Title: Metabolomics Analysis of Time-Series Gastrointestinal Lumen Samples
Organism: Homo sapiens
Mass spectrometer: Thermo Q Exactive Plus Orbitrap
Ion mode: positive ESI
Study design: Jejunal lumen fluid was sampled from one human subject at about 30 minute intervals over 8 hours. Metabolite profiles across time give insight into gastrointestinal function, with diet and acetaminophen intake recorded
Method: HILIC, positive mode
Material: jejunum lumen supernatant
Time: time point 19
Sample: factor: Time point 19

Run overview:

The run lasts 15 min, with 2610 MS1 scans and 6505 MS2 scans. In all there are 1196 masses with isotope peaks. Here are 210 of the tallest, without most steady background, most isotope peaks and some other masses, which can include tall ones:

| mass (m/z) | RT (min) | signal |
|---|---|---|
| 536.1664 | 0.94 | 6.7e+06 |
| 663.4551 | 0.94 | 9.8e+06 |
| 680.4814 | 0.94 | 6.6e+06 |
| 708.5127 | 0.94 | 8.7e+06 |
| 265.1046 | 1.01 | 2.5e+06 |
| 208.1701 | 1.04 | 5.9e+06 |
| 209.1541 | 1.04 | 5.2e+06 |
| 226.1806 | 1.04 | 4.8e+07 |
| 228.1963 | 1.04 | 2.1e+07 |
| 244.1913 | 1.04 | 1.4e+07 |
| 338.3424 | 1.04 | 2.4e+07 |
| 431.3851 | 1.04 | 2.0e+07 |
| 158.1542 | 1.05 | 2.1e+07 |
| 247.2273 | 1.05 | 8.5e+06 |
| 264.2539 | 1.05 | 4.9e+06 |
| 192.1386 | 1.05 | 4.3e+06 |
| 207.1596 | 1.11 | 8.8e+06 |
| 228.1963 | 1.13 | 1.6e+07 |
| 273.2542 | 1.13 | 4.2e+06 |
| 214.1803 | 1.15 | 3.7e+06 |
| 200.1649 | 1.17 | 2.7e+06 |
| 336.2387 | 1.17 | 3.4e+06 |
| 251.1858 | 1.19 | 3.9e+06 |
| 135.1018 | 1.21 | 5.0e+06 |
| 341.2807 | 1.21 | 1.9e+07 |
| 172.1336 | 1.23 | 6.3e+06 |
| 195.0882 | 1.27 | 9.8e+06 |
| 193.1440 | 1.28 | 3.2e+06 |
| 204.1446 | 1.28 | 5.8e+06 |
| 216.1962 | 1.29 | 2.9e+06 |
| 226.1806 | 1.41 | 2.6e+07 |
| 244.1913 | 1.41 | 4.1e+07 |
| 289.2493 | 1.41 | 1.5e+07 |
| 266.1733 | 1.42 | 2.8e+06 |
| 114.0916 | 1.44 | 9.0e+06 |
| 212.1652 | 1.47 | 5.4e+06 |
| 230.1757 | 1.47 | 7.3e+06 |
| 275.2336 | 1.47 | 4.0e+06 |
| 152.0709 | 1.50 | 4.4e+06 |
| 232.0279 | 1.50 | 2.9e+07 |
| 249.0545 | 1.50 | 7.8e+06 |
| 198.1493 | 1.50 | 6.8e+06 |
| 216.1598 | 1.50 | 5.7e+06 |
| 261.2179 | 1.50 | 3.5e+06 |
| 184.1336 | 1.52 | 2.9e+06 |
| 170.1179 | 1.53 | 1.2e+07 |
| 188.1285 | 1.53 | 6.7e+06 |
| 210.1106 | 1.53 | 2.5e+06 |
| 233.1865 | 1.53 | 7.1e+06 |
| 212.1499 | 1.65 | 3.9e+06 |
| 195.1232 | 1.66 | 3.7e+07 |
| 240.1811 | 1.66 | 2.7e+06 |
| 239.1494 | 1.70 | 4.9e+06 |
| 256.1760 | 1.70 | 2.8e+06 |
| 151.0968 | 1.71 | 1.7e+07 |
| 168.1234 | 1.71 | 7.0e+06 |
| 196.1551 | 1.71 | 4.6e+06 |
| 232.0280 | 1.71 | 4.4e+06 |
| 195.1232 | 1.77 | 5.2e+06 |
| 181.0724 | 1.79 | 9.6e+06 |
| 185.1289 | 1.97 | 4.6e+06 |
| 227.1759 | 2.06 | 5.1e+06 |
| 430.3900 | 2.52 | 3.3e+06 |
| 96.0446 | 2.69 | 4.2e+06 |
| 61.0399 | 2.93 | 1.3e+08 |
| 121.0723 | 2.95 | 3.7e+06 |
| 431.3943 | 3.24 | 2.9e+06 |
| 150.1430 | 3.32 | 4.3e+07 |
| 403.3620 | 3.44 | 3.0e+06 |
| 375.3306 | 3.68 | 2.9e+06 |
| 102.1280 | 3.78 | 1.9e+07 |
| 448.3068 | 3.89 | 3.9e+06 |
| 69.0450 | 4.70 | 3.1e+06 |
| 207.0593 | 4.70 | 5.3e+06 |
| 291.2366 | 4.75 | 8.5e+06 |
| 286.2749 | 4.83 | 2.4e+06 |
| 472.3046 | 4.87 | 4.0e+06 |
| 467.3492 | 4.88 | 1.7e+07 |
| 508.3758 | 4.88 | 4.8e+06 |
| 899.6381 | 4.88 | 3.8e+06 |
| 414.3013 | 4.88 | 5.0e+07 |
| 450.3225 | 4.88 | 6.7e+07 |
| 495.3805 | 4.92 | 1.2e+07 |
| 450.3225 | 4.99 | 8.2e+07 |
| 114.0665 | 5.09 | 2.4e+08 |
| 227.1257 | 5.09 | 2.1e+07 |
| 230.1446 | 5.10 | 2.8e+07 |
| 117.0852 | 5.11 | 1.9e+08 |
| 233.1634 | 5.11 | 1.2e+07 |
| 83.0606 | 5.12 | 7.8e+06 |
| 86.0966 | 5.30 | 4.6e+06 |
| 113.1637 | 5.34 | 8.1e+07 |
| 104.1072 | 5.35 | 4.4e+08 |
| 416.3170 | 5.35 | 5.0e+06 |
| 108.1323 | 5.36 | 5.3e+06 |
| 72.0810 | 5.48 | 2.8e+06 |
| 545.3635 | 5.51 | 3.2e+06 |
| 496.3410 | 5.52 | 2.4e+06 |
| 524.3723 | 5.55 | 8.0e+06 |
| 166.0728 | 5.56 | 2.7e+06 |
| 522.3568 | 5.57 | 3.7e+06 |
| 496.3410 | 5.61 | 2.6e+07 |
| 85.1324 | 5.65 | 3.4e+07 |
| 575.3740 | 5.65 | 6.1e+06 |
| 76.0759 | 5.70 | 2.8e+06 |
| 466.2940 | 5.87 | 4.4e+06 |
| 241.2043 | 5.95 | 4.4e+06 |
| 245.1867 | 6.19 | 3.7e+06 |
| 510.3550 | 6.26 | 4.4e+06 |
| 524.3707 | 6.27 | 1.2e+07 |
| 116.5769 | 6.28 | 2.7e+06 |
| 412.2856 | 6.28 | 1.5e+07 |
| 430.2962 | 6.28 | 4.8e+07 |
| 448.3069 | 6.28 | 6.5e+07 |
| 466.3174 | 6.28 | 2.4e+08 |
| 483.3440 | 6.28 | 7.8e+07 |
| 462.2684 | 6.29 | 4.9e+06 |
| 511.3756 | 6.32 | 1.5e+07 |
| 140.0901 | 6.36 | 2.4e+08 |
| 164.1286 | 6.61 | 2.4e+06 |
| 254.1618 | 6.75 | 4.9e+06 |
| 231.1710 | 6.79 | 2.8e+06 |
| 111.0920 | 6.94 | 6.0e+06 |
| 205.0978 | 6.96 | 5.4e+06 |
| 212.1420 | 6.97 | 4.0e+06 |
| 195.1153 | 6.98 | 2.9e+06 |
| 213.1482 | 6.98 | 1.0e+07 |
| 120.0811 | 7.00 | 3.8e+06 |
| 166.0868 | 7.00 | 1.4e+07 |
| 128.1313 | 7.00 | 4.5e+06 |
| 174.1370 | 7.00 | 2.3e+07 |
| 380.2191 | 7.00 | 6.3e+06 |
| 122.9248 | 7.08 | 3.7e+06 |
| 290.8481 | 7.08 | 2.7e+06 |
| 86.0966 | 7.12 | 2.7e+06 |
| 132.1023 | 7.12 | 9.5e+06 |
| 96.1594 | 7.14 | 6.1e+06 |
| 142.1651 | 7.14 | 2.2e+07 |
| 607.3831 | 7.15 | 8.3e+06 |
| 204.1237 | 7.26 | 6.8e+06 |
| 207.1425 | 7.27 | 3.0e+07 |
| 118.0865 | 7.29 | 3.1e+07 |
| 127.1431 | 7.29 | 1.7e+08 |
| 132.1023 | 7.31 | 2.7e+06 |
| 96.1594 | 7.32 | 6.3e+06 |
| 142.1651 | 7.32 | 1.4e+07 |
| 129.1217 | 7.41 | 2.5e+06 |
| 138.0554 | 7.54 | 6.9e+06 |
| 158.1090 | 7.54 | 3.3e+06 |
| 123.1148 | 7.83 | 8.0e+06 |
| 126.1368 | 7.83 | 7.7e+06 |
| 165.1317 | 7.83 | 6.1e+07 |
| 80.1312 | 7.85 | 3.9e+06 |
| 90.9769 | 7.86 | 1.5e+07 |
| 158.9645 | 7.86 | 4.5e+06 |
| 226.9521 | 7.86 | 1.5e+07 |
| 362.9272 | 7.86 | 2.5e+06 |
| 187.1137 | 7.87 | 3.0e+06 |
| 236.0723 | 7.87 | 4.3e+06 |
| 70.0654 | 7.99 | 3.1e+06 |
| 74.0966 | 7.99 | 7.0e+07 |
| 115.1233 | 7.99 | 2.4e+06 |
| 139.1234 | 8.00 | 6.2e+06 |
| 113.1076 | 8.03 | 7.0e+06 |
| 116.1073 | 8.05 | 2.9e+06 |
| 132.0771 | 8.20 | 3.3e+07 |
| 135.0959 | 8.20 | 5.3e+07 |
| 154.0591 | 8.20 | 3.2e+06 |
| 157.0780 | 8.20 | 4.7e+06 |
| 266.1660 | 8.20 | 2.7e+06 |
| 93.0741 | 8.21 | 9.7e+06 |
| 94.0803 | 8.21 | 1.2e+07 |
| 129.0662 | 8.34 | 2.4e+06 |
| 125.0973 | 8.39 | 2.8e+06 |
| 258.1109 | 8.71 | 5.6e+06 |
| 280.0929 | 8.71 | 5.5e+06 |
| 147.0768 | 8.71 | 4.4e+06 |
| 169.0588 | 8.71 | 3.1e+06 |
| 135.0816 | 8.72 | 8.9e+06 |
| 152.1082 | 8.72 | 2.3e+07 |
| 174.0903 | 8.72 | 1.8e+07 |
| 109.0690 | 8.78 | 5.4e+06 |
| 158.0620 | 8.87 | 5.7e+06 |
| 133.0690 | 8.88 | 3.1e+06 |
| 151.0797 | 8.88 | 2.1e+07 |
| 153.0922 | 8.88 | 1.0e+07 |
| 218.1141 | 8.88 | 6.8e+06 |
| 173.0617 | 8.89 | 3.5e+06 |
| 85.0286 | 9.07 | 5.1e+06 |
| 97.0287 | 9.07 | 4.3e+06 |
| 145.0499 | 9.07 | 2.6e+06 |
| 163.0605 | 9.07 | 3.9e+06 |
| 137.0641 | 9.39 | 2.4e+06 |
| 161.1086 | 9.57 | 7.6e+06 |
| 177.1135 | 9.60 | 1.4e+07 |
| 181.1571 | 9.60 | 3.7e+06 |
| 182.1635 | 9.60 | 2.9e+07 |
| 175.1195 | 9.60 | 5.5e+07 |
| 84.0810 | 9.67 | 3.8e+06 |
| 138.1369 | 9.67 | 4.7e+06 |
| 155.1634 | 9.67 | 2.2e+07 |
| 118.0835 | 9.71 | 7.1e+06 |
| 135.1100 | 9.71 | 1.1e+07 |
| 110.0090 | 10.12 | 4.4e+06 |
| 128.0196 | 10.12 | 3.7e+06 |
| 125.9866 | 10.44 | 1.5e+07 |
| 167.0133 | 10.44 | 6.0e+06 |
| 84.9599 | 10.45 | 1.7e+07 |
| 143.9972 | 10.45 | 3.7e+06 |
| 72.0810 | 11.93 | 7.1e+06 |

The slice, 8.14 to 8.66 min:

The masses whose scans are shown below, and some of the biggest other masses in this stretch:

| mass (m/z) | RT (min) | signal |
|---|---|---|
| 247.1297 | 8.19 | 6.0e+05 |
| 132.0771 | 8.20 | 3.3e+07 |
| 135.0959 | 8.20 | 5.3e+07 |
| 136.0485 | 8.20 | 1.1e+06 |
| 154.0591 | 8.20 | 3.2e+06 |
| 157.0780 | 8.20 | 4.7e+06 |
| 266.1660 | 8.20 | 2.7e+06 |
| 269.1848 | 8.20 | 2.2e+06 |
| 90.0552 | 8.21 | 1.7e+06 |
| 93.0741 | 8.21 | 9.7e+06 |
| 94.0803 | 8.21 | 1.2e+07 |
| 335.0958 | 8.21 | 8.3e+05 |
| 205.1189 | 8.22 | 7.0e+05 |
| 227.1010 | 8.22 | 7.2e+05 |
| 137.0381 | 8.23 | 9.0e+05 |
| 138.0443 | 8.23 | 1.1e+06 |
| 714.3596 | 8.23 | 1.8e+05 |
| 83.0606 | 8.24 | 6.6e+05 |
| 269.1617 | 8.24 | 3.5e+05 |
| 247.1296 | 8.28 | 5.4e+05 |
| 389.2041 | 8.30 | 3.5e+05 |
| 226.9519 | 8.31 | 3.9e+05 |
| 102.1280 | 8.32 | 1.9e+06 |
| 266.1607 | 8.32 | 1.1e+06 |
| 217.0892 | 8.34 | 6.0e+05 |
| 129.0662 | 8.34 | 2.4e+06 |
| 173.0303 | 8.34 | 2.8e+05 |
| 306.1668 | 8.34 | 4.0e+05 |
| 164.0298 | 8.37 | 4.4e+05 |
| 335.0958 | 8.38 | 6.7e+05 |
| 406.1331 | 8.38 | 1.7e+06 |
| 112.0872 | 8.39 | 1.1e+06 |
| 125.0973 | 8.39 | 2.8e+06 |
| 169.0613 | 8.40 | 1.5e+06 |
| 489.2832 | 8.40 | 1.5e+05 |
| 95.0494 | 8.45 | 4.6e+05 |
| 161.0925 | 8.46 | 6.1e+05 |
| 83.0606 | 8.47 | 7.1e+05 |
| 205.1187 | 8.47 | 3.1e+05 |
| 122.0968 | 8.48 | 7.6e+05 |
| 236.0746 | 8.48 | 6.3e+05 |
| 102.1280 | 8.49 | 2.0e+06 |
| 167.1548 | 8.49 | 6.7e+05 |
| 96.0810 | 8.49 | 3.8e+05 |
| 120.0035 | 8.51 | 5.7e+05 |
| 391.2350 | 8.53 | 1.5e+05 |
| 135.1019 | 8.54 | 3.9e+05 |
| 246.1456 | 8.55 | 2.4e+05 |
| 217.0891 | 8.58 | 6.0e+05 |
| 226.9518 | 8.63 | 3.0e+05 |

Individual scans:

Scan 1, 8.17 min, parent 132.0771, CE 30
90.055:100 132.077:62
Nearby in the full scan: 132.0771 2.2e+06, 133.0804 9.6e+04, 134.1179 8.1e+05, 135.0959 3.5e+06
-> Likely Creatine, CN(CC(=O)O)C(=N)N (C4H9N3O2, [M+H]+). Likely class: Carboxylic acids and derivatives.
Peaks:
m/z 90.055 C3H8NO2+
m/z 132.077 precursor
Possible structures for C4H9N3O2 [M+H]+ (probability):
86% Creatine, CN(CC(=O)O)C(=N)N
14% something else

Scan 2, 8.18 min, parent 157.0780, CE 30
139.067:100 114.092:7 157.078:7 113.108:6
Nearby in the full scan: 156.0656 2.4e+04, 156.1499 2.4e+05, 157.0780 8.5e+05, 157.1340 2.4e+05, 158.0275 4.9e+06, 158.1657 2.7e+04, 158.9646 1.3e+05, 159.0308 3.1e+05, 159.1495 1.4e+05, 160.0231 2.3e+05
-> Precursor loses H2O to 139.067.

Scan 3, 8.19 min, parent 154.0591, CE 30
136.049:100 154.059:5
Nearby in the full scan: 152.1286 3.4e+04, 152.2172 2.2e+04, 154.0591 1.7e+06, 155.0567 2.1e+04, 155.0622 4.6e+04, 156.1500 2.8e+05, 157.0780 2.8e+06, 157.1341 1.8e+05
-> Comes out with scan 1, and the two masses fit one molecule, C4H9N3O2, as [M+H]+ there and [M+Na]+ here. Likely Creatine, CN(CC(=O)O)C(=N)N (C4H9N3O2, [M+Na]+). Likely class: Carboxylic acids and derivatives.
Peaks:
m/z 136.049 C4H7N3NaO+
m/z 154.059 precursor
Possible structures for C4H9N3O2 [M+Na]+ (probability):
74% Creatine, CN(CC(=O)O)C(=N)N
5% 2-carbamimidamidopropanoic acid, CC(NC(=N)N)C(=O)O
21% something else

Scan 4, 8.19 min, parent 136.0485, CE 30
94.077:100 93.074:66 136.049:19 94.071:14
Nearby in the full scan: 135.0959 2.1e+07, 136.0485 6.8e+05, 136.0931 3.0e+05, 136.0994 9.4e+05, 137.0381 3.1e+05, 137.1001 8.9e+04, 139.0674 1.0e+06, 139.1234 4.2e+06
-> Composition C4H7N3NaO+; not identified further. Another ion of the same compound would help confirm this. Much of the strong signal is not assigned to this ion. The spectrum may be mixed.

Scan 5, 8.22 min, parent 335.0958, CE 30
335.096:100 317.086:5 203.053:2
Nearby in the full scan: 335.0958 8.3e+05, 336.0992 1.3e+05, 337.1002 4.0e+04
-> Composition C11H20NaO10+; not identified further.
Peaks:
m/z 203.053 C6H12NaO6+
m/z 317.086 C11H18NaO9+
m/z 335.096 precursor
Possible structures for C11H20O10 [M+Na]+ (probability):
14% Vicianose, OC1COC(OCC2OC(O)C(O)C(O)C2O)C(O)C1O
14% sambubiose, OCC1OC(O)C(OC2OCC(O)C(O)C2O)C(O)C1O
10% OCC1OC(O)(CO)C(OC2OCC(O)C(O)C2O)C1O
5% Arabino-galactose, OCC1OC(O)C(O)C(OC2OCC(O)C(O)C2O)C1O
4% beta-Gal-(1->3)-Ara, OCC1OC(OC2C(O)COC(O)C2O)C(O)C(O)C1O
53% something else

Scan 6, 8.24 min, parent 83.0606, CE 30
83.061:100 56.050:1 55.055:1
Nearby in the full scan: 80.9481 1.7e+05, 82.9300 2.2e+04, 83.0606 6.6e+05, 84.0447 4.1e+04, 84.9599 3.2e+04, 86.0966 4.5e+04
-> Composition C4H7N2+; not identified further. May be an in-source fragment.
Peaks:
m/z 56.050 C3H6N+
m/z 83.061 precursor

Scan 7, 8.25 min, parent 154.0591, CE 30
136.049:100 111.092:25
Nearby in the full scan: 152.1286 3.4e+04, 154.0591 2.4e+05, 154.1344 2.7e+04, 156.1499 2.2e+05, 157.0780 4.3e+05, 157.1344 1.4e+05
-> Comes out with scan 1, and the two masses fit one molecule, C4H9N3O2, as [M+H]+ there and [M+Na]+ here. That would make the ion C4H9N3NaO2+.
Peaks:
m/z 136.049 C4H7N3NaO+
Possible structures for C4H9N3O2 [M+Na]+ (probability):
16% Creatine, CN(CC(=O)O)C(=N)N
84% something else

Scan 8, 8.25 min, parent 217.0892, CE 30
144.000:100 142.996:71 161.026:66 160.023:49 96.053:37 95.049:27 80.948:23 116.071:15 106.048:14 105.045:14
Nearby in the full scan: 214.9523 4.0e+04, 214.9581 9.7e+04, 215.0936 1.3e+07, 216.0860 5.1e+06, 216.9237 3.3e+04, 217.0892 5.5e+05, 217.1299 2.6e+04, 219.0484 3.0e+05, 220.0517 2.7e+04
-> Precursor loses C4H8 to 161.026. Low-mass fragments fit 95.049 C6H7O+.

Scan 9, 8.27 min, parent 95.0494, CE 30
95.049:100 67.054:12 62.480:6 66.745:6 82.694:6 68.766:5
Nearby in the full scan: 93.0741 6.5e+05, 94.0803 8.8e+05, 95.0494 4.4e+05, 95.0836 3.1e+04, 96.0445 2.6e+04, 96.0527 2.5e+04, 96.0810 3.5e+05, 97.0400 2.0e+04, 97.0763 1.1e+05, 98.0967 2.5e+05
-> Composition C6H7O+; not identified further. This scan alone may not settle the call.

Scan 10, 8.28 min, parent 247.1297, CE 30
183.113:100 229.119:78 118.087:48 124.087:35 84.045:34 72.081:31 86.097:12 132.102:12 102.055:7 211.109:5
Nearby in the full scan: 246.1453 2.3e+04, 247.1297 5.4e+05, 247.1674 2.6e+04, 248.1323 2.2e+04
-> [M+H]+ of C10H18N2O5; a weak lead is H-glu-val-oh, CC(C)C(NC(=O)C(N)CCC(=O)O)C(=O)O or something close to it. Likely class: Carboxylic acids and derivatives.
Peaks:
m/z 72.081 C4H10N+
m/z 84.045 C4H6NO+
m/z 86.097 C5H12N+
m/z 102.055 C4H8NO2+
m/z 118.087 C5H12NO2+
m/z 132.102 C6H14NO2+
m/z 183.113 C9H15N2O2+
m/z 229.119 C10H17N2O4+

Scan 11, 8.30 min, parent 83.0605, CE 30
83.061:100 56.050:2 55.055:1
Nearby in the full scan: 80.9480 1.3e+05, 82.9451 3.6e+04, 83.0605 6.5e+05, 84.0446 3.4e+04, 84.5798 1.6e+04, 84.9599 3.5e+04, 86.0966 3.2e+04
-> Likely formula C4H6N2 ([M+H]+, ion C4H7N2+).
Peaks:
m/z 56.050 C3H6N+
m/z 83.061 precursor
Possible structures for C4H6N2 [M+H]+ (probability):
19% Fomepizole, Cc1cn[nH]c1
5% 4-methylimidazole, Cc1cnc[nH]1
4% N-methylpyrazole, Cn1cccn1
3% 5-methyl-1H-pyrazole, Cc1ccn[nH]1
3% 1-Methylimidazole, Cn1ccnc1
66% something else

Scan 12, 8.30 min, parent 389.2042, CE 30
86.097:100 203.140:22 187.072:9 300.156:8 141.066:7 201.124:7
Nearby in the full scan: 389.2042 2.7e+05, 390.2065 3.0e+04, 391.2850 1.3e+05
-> Likely formula C16H28N4O7 ([M+H]+, ion C16H29N4O7+). Likely class: Polypeptides.
Peaks:
m/z 86.097 C5H12N+
m/z 141.066 C6H9N2O2+
m/z 187.072 C7H11N2O4+
m/z 201.124 C9H17N2O3+
m/z 203.140 C9H19N2O3+
m/z 300.156 C13H22N3O5+

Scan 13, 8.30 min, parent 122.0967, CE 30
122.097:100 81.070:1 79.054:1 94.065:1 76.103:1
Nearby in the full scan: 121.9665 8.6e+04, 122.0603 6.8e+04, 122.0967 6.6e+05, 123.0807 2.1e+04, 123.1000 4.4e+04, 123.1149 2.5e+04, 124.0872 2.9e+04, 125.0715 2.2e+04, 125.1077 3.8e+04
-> Composition C8H12N+; not identified further.
Peaks:
m/z 79.054 C6H7+
m/z 81.070 C6H9+
m/z 94.065 C6H8N+
m/z 122.097 precursor

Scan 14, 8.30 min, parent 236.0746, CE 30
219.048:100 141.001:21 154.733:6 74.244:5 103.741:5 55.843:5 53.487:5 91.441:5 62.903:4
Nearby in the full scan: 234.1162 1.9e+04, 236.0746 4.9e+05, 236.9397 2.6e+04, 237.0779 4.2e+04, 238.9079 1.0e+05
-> Tentative composition C12H14NO2S+.
Peaks:
m/z 141.001 C6H5O2S+
m/z 219.048 C12H11O2S+

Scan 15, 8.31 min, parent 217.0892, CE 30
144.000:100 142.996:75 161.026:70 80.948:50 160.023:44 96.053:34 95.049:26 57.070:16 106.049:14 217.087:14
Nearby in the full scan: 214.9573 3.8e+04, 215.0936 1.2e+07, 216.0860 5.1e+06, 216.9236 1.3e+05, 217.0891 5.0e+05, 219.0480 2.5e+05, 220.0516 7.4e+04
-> Precursor loses C4H8 to 161.026. Low-mass fragments fit 95.049 C6H7O+, 57.070 C4H9+.

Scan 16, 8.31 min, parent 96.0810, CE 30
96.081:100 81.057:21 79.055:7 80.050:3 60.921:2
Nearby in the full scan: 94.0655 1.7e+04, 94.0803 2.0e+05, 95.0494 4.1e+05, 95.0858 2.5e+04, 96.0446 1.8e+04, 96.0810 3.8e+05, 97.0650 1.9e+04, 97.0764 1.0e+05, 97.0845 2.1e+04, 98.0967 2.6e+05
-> Likely formula C6H9N ([M+H]+, ion C6H10N+).
Peaks:
m/z 79.055 C6H7+
m/z 80.050 C5H6N+
m/z 96.081 precursor
Possible structures for C6H9N [M+H]+ (probability):
47% 2,5-Dimethyl-1H-pyrrole, Cc1ccc(C)[nH]1
6% 2,4-dimethyl-1H-pyrrole, Cc1c[nH]c(C)c1
5% 2,3-dimethyl-1H-pyrrole, Cc1cc[nH]c1C
3% 3,4-dimethyl-1H-pyrrole, Cc1c[nH]cc1C
39% something else

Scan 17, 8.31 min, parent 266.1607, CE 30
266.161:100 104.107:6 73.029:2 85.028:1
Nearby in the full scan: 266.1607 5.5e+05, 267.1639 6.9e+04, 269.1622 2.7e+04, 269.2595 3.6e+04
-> Composition C11H24NO6+; not identified further.
Peaks:
m/z 73.029 C3H5O2+
m/z 85.028 C4H5O2+
m/z 104.107 C5H14NO+
m/z 266.161 precursor
Possible structures (probability):
31% 5-aminopentyl beta-mannopyranoside, NCCCCCOC1OC(CO)C(O)C(O)C1O as [M+H]+
12% C[N+](C)(C)CCOC1OC(CO)C(O)C(O)C1O as [M]+
12% 2-(hydroxymethyl)-6-(pentan-3-ylamino)oxyoxane-3,4,5-triol, CCC(CC)NOC1OC(CO)C(O)C(O)C1O as [M+H]+
6% CN(C)CCCOC1OC(C(O)CO)C(O)C1O as [M+H]+
4% 2-(hydroxymethyl)-2-pent-4-enoxyoxane-3,4,5-triol, C=CCCCOC1(CO)OCC(O)C(O)C1O as [M+NH4]+
35% something else

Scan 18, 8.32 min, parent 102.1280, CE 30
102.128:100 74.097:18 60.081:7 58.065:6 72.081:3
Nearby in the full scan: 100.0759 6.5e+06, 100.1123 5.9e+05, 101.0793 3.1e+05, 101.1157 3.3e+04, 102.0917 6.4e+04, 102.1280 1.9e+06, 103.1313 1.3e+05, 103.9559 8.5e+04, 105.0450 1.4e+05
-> Composition C6H16N+; not identified further. Likely class: Organonitrogen compounds.
Peaks:
m/z 58.065 C3H8N+
m/z 60.081 C3H10N+
m/z 72.081 C4H10N+
m/z 74.097 C4H12N+
m/z 102.128 precursor

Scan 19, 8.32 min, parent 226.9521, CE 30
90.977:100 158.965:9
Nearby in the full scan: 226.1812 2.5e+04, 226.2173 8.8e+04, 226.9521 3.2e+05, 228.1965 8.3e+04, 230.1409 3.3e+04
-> Likely salt cluster ion.

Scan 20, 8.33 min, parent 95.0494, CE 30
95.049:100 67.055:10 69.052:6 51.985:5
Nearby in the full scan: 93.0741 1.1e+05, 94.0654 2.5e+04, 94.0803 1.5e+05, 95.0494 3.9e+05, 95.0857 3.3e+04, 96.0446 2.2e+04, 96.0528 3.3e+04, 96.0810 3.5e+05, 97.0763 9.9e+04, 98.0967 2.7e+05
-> Tentative composition C6H7O+.

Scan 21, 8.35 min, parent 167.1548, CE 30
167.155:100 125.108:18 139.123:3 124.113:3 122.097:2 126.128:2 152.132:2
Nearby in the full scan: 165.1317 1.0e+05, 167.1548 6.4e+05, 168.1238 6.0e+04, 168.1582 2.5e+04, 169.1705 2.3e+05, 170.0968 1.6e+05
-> Composition C10H19N2+; not identified further.
Peaks:
m/z 122.097 C8H12N+
m/z 124.113 C8H14N+
m/z 125.108 C7H13N2+
m/z 126.128 C8H16N+
m/z 139.123 C8H15N2+
m/z 167.155 precursor

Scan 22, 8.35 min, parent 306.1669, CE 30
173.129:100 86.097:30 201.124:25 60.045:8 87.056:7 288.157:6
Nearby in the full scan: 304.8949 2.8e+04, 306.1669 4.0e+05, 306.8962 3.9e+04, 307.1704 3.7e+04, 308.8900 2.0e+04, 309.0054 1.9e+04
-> Likely formula C12H23N3O6 ([M+H]+, ion C12H24N3O6+). Likely class: Polypeptides.
Peaks:
m/z 60.045 C2H6NO+
m/z 86.097 C5H12N+
m/z 87.056 C3H7N2O+
m/z 173.129 C8H17N2O2+
m/z 201.124 C9H17N2O3+
Possible structures for C12H23N3O6 [M+H]+ (probability):
16% Ser-Leu-Ser, CC(C)CC(NC(=O)C(N)CO)C(=O)NC(CO)C(=O)O
4% Ser-Ile-Ser, CCC(C)C(NC(=O)C(N)CO)C(=O)NC(CO)C(=O)O
80% something else

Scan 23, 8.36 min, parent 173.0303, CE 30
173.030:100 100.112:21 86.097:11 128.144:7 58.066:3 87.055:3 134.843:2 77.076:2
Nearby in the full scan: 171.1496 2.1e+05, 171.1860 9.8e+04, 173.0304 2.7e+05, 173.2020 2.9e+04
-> Not annotated.

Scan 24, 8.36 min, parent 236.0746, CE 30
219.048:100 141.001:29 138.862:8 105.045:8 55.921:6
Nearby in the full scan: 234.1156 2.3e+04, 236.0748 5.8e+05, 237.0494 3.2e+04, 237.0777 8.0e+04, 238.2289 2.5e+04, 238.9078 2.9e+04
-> [M+NH4]+ of C12H10O2S: Diphenylsulfone, O=S(=O)(c1ccccc1)c1ccccc1, or an isomer much like it. Likely class: Benzene and substituted derivatives.
Peaks:
m/z 141.001 C6H5O2S+
m/z 219.048 C12H11O2S+
Possible structures for C12H10O2S [M+NH4]+ (probability):
48% Diphenylsulfone, O=S(=O)(c1ccccc1)c1ccccc1
52% something else

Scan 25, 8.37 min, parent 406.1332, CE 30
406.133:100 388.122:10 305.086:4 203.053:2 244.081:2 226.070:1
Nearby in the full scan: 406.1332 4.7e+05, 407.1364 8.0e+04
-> [M+Na]+ of Gal.beta.1-4GlcNAc (C14H25NO11); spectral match. CC(=O)NC1C(O)OC(CO)C(OC2OC(CO)C(O)C(O)C2O)C1O Stereochemistry is not determined. Class: Organooxygen compounds.
Peaks:
m/z 203.053 C6H12NaO6+
m/z 226.070 C8H13NNaO5+
m/z 244.081 C8H15NNaO6+
m/z 305.086 C10H18NaO9+
m/z 388.122 C14H23NNaO10+
m/z 406.133 precursor

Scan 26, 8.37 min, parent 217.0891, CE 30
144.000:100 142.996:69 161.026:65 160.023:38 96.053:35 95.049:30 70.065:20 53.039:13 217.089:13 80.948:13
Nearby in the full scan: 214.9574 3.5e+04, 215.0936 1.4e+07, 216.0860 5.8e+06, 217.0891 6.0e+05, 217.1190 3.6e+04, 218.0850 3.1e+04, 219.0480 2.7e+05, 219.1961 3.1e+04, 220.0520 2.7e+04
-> Likely magnesium adduct ion: MgC4H16N3O4Na+.

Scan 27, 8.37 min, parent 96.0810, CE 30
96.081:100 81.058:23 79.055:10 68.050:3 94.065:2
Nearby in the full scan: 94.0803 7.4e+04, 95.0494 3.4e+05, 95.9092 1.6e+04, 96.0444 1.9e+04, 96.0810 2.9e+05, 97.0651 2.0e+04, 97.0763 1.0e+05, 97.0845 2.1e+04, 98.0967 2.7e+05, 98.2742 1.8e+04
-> Likely formula C6H9N ([M+H]+, ion C6H10N+).
Peaks:
m/z 68.050 C4H6N+
m/z 79.055 C6H7+
m/z 96.081 precursor
Possible structures for C6H9N [M+H]+ (probability):
47% 2,5-Dimethyl-1H-pyrrole, Cc1ccc(C)[nH]1
6% 2,4-dimethyl-1H-pyrrole, Cc1c[nH]c(C)c1
5% 2,3-dimethyl-1H-pyrrole, Cc1cc[nH]c1C
3% 3,4-dimethyl-1H-pyrrole, Cc1c[nH]cc1C
39% something else

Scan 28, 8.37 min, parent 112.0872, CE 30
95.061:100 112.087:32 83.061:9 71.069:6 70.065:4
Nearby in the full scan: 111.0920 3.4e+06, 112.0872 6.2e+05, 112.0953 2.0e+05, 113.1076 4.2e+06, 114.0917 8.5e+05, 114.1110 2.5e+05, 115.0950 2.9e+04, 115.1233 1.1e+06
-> Composition C5H10N3+; not identified further. Likely class: Organonitrogen compounds.
Peaks:
m/z 70.065 C4H8N+
m/z 83.061 C4H7N2+
m/z 95.061 C5H7N2+
m/z 112.087 precursor

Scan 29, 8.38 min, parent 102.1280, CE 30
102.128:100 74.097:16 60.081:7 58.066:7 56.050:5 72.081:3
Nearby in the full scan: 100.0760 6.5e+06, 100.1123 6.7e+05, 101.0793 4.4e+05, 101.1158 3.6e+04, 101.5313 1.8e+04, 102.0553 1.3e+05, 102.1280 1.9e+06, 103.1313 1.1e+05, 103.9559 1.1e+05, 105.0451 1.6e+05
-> Composition C6H16N+; not identified further. Likely class: Organonitrogen compounds.
Peaks:
m/z 58.066 C3H8N+
m/z 60.081 C3H10N+
m/z 72.081 C4H10N+
m/z 74.097 C4H12N+
m/z 102.128 precursor

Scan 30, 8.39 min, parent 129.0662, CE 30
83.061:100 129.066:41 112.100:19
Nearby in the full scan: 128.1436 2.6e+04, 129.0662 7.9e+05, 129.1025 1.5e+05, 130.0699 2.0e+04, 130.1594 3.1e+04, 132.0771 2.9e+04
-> Likely formula C5H8N2O2 ([M+H]+, ion C5H9N2O2+). Likely class: Carboxylic acids and derivatives.
Peaks:
m/z 83.061 C4H7N2+
m/z 129.066 precursor

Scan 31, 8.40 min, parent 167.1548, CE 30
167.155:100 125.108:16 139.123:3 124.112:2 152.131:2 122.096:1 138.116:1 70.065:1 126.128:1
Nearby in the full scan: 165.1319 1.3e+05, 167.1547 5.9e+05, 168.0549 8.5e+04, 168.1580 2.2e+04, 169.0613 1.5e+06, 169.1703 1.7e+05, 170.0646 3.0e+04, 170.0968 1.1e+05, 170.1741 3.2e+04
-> Composition C10H19N2+; not identified further.
Peaks:
m/z 70.065 C4H8N+
m/z 122.096 C8H12N+
m/z 124.112 C8H14N+
m/z 125.108 C7H13N2+
m/z 126.128 C8H16N+
m/z 139.123 C8H15N2+
m/z 167.155 precursor

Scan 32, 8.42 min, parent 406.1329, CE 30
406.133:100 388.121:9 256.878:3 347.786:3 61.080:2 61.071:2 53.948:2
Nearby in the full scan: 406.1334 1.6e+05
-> Tentative composition C23H21ClN3O2+.

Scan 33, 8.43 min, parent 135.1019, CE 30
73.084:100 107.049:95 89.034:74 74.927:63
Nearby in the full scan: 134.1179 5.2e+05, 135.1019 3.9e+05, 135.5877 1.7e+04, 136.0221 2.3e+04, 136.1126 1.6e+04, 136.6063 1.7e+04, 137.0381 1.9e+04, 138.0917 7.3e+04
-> Tentative composition C6H15O3+. Much of the strong signal is not assigned to this ion.

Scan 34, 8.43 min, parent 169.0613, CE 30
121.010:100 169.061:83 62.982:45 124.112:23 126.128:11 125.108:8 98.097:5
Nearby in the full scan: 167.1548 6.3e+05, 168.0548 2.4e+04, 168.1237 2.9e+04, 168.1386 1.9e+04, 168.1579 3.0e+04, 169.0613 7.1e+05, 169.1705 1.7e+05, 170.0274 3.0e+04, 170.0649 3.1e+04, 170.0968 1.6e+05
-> No annotation.

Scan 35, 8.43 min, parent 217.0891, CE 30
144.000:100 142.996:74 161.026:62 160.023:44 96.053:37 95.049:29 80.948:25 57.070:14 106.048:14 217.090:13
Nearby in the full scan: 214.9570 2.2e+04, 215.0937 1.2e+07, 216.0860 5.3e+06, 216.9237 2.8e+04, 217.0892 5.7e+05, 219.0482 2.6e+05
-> Precursor loses C4H8 to 161.026. Low-mass fragments fit 95.049 C6H7O+, 57.070 C4H9+.

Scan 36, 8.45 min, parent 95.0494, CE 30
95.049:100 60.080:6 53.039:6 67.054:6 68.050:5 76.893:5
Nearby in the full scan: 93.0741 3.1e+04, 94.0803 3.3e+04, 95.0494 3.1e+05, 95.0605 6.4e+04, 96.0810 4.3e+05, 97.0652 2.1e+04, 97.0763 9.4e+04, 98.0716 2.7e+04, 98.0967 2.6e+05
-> Tentative composition C6H7O+.

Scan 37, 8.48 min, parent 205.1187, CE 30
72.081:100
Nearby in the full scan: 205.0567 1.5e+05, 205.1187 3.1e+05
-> Composition C8H17N2O4+; not identified further. Likely class: Carboxylic acids and derivatives.
Peaks:
m/z 72.081 C4H10N+

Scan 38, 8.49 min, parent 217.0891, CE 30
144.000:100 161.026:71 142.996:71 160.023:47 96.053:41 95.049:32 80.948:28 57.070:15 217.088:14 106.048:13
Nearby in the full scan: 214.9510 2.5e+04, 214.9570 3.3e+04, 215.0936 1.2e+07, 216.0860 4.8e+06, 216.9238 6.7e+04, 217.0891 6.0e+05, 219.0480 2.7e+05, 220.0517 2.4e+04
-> Precursor loses C4H8 to 161.026. Low-mass fragments fit 95.049 C6H7O+, 57.070 C4H9+.

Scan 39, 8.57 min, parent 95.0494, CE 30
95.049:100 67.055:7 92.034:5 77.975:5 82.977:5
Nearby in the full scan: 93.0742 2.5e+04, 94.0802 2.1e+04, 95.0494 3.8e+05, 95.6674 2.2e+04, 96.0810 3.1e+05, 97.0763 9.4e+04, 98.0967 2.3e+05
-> Tentative composition C6H7O+.

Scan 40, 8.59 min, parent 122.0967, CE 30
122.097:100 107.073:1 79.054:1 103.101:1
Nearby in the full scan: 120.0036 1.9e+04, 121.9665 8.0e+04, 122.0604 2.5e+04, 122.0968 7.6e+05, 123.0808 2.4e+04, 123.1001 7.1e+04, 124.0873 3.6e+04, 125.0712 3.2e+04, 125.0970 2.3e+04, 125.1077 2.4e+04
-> Likely formula C8H11N ([M+H]+, ion C8H12N+).
Peaks:
m/z 79.054 C6H7+
m/z 107.073 C7H9N+•
m/z 122.097 precursor
Possible structures for C8H11N [M+H]+ (probability):
17% 2,5-Xylidine, Cc1ccc(C)c(N)c1
11% 3,5-Xylidine, Cc1cc(C)cc(N)c1
9% 3,4-Dimethylaniline, Cc1ccc(N)cc1C
9% 2,4-Dimethylaniline, Cc1ccc(N)c(C)c1
7% 2,4,6-Trimethylpyridine, Cc1cc(C)nc(C)c1
47% something else

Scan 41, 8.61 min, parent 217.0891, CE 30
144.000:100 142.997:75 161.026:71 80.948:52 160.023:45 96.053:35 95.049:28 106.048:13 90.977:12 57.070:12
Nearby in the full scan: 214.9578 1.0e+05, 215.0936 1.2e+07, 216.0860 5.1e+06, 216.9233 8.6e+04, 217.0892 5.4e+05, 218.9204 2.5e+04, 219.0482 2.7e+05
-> Precursor loses C4H8 to 161.026. Low-mass fragments fit 95.049 C6H7O+, 57.070 C4H9+.

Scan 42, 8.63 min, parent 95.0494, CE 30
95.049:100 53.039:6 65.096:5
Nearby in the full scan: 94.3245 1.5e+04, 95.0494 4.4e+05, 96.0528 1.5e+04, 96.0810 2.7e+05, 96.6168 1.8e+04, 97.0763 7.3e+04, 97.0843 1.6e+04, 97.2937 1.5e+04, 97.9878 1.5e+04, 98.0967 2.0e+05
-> [M+H]+ of C6H6O; best candidate, uncertain: Phenol, Oc1ccccc1. This scan alone may not settle the call.
Peaks:
m/z 53.039 C4H5+
m/z 95.049 precursor
Possible structures for C6H6O [M+H]+ (probability):
64% Phenol, Oc1ccccc1
3% bicyclo[2.2.0]hex-5-en-2-one, O=C1CC2C=CC12
33% something else

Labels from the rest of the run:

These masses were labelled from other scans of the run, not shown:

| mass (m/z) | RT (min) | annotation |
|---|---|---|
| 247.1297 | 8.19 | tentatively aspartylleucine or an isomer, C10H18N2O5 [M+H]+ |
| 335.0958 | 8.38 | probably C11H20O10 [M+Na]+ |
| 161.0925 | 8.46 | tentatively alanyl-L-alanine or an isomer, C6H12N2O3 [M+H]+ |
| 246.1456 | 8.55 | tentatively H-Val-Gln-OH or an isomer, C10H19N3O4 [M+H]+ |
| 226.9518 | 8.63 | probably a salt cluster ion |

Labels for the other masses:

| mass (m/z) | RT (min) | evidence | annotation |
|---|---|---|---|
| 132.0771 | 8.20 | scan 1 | likely Creatine, C4H9N3O2 [M+H]+ |
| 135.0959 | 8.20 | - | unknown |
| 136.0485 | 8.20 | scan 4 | probably C4H7N3NaO+ (the spectrum may be mixed) |
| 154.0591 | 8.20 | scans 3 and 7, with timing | probably [M+Na]+ of the molecule that gives 132.0771 (likely Creatine) |
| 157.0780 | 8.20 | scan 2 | unknown |
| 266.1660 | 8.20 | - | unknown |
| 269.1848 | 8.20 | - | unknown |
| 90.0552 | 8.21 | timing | probably an in-source fragment of the molecule that gives 132.0771 (likely Creatine) |
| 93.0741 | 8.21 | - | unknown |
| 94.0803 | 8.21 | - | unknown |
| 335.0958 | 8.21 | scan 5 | C11H20NaO10+ |
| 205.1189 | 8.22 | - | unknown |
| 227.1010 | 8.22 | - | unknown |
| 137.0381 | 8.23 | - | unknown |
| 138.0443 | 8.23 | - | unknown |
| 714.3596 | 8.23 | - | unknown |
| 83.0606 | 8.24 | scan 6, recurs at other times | C4H7N2+ (perhaps background, or a peak's tail) |
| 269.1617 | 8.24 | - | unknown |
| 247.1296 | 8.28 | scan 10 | tentatively H-glu-val-oh or an isomer, C10H18N2O5 [M+H]+ |
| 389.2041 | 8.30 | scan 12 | probably C16H28N4O7 [M+H]+ |
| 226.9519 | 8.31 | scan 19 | probably a salt cluster ion |
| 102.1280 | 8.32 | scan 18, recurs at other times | C6H16N+ (perhaps background, or a peak's tail) |
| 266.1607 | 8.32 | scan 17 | C11H24NO6+ |
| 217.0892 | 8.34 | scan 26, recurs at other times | probably a magnesium adduct ion (perhaps background, or a peak's tail) |
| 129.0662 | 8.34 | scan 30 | probably C5H8N2O2 [M+H]+ |
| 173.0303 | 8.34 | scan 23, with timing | probably [M+2Na-H]+ of the molecule that gives 129.0662 (C5H8N2O2) |
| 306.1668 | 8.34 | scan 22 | probably C12H23N3O6 [M+H]+ |
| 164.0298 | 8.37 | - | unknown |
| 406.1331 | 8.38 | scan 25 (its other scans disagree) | putatively Gal.beta.1-4GlcNAc or an isomer, C14H25NO11 [M+Na]+ |
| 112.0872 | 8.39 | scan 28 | C5H10N3+ |
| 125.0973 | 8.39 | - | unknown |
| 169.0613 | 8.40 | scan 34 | unknown |
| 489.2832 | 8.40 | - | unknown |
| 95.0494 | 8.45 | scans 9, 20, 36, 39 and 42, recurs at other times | tentatively Phenol, C6H6O [M+H]+ (perhaps background, or a peak's tail) |
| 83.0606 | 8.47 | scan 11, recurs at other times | probably C4H6N2 [M+H]+ (perhaps background, or a peak's tail) |
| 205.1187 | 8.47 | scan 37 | C8H17N2O4+ |
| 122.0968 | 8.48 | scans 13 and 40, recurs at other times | probably C8H11N [M+H]+ (perhaps background, or a peak's tail) |
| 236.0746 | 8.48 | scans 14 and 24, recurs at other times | Diphenylsulfone or an isomer, C12H10O2S [M+NH4]+, usually a lab contaminant (perhaps background, or a peak's tail) |
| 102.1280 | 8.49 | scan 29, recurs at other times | C6H16N+ (perhaps background, or a peak's tail) |
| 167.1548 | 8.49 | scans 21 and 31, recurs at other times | C10H19N2+ (perhaps background, or a peak's tail) |
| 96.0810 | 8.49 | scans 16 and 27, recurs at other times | probably C6H9N [M+H]+ (perhaps background, or a peak's tail) |
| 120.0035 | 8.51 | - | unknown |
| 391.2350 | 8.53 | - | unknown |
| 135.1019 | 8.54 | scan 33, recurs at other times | tentatively C6H15O3+ (the spectrum may be mixed) (perhaps background, or a peak's tail) |
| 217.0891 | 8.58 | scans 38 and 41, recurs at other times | unknown (perhaps background, or a peak's tail) |

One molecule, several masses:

- At 8.20 min, 3 masses probably come from one molecule, likely Creatine (C4H9N3O2): 132.0771 [M+H]+, 154.0591 [M+Na]+ and 90.0552 fragment.
- At 8.34 min, 2 masses probably come from one molecule, C5H8N2O2: 129.0662 [M+H]+ and 173.0303 [M+2Na-H]+.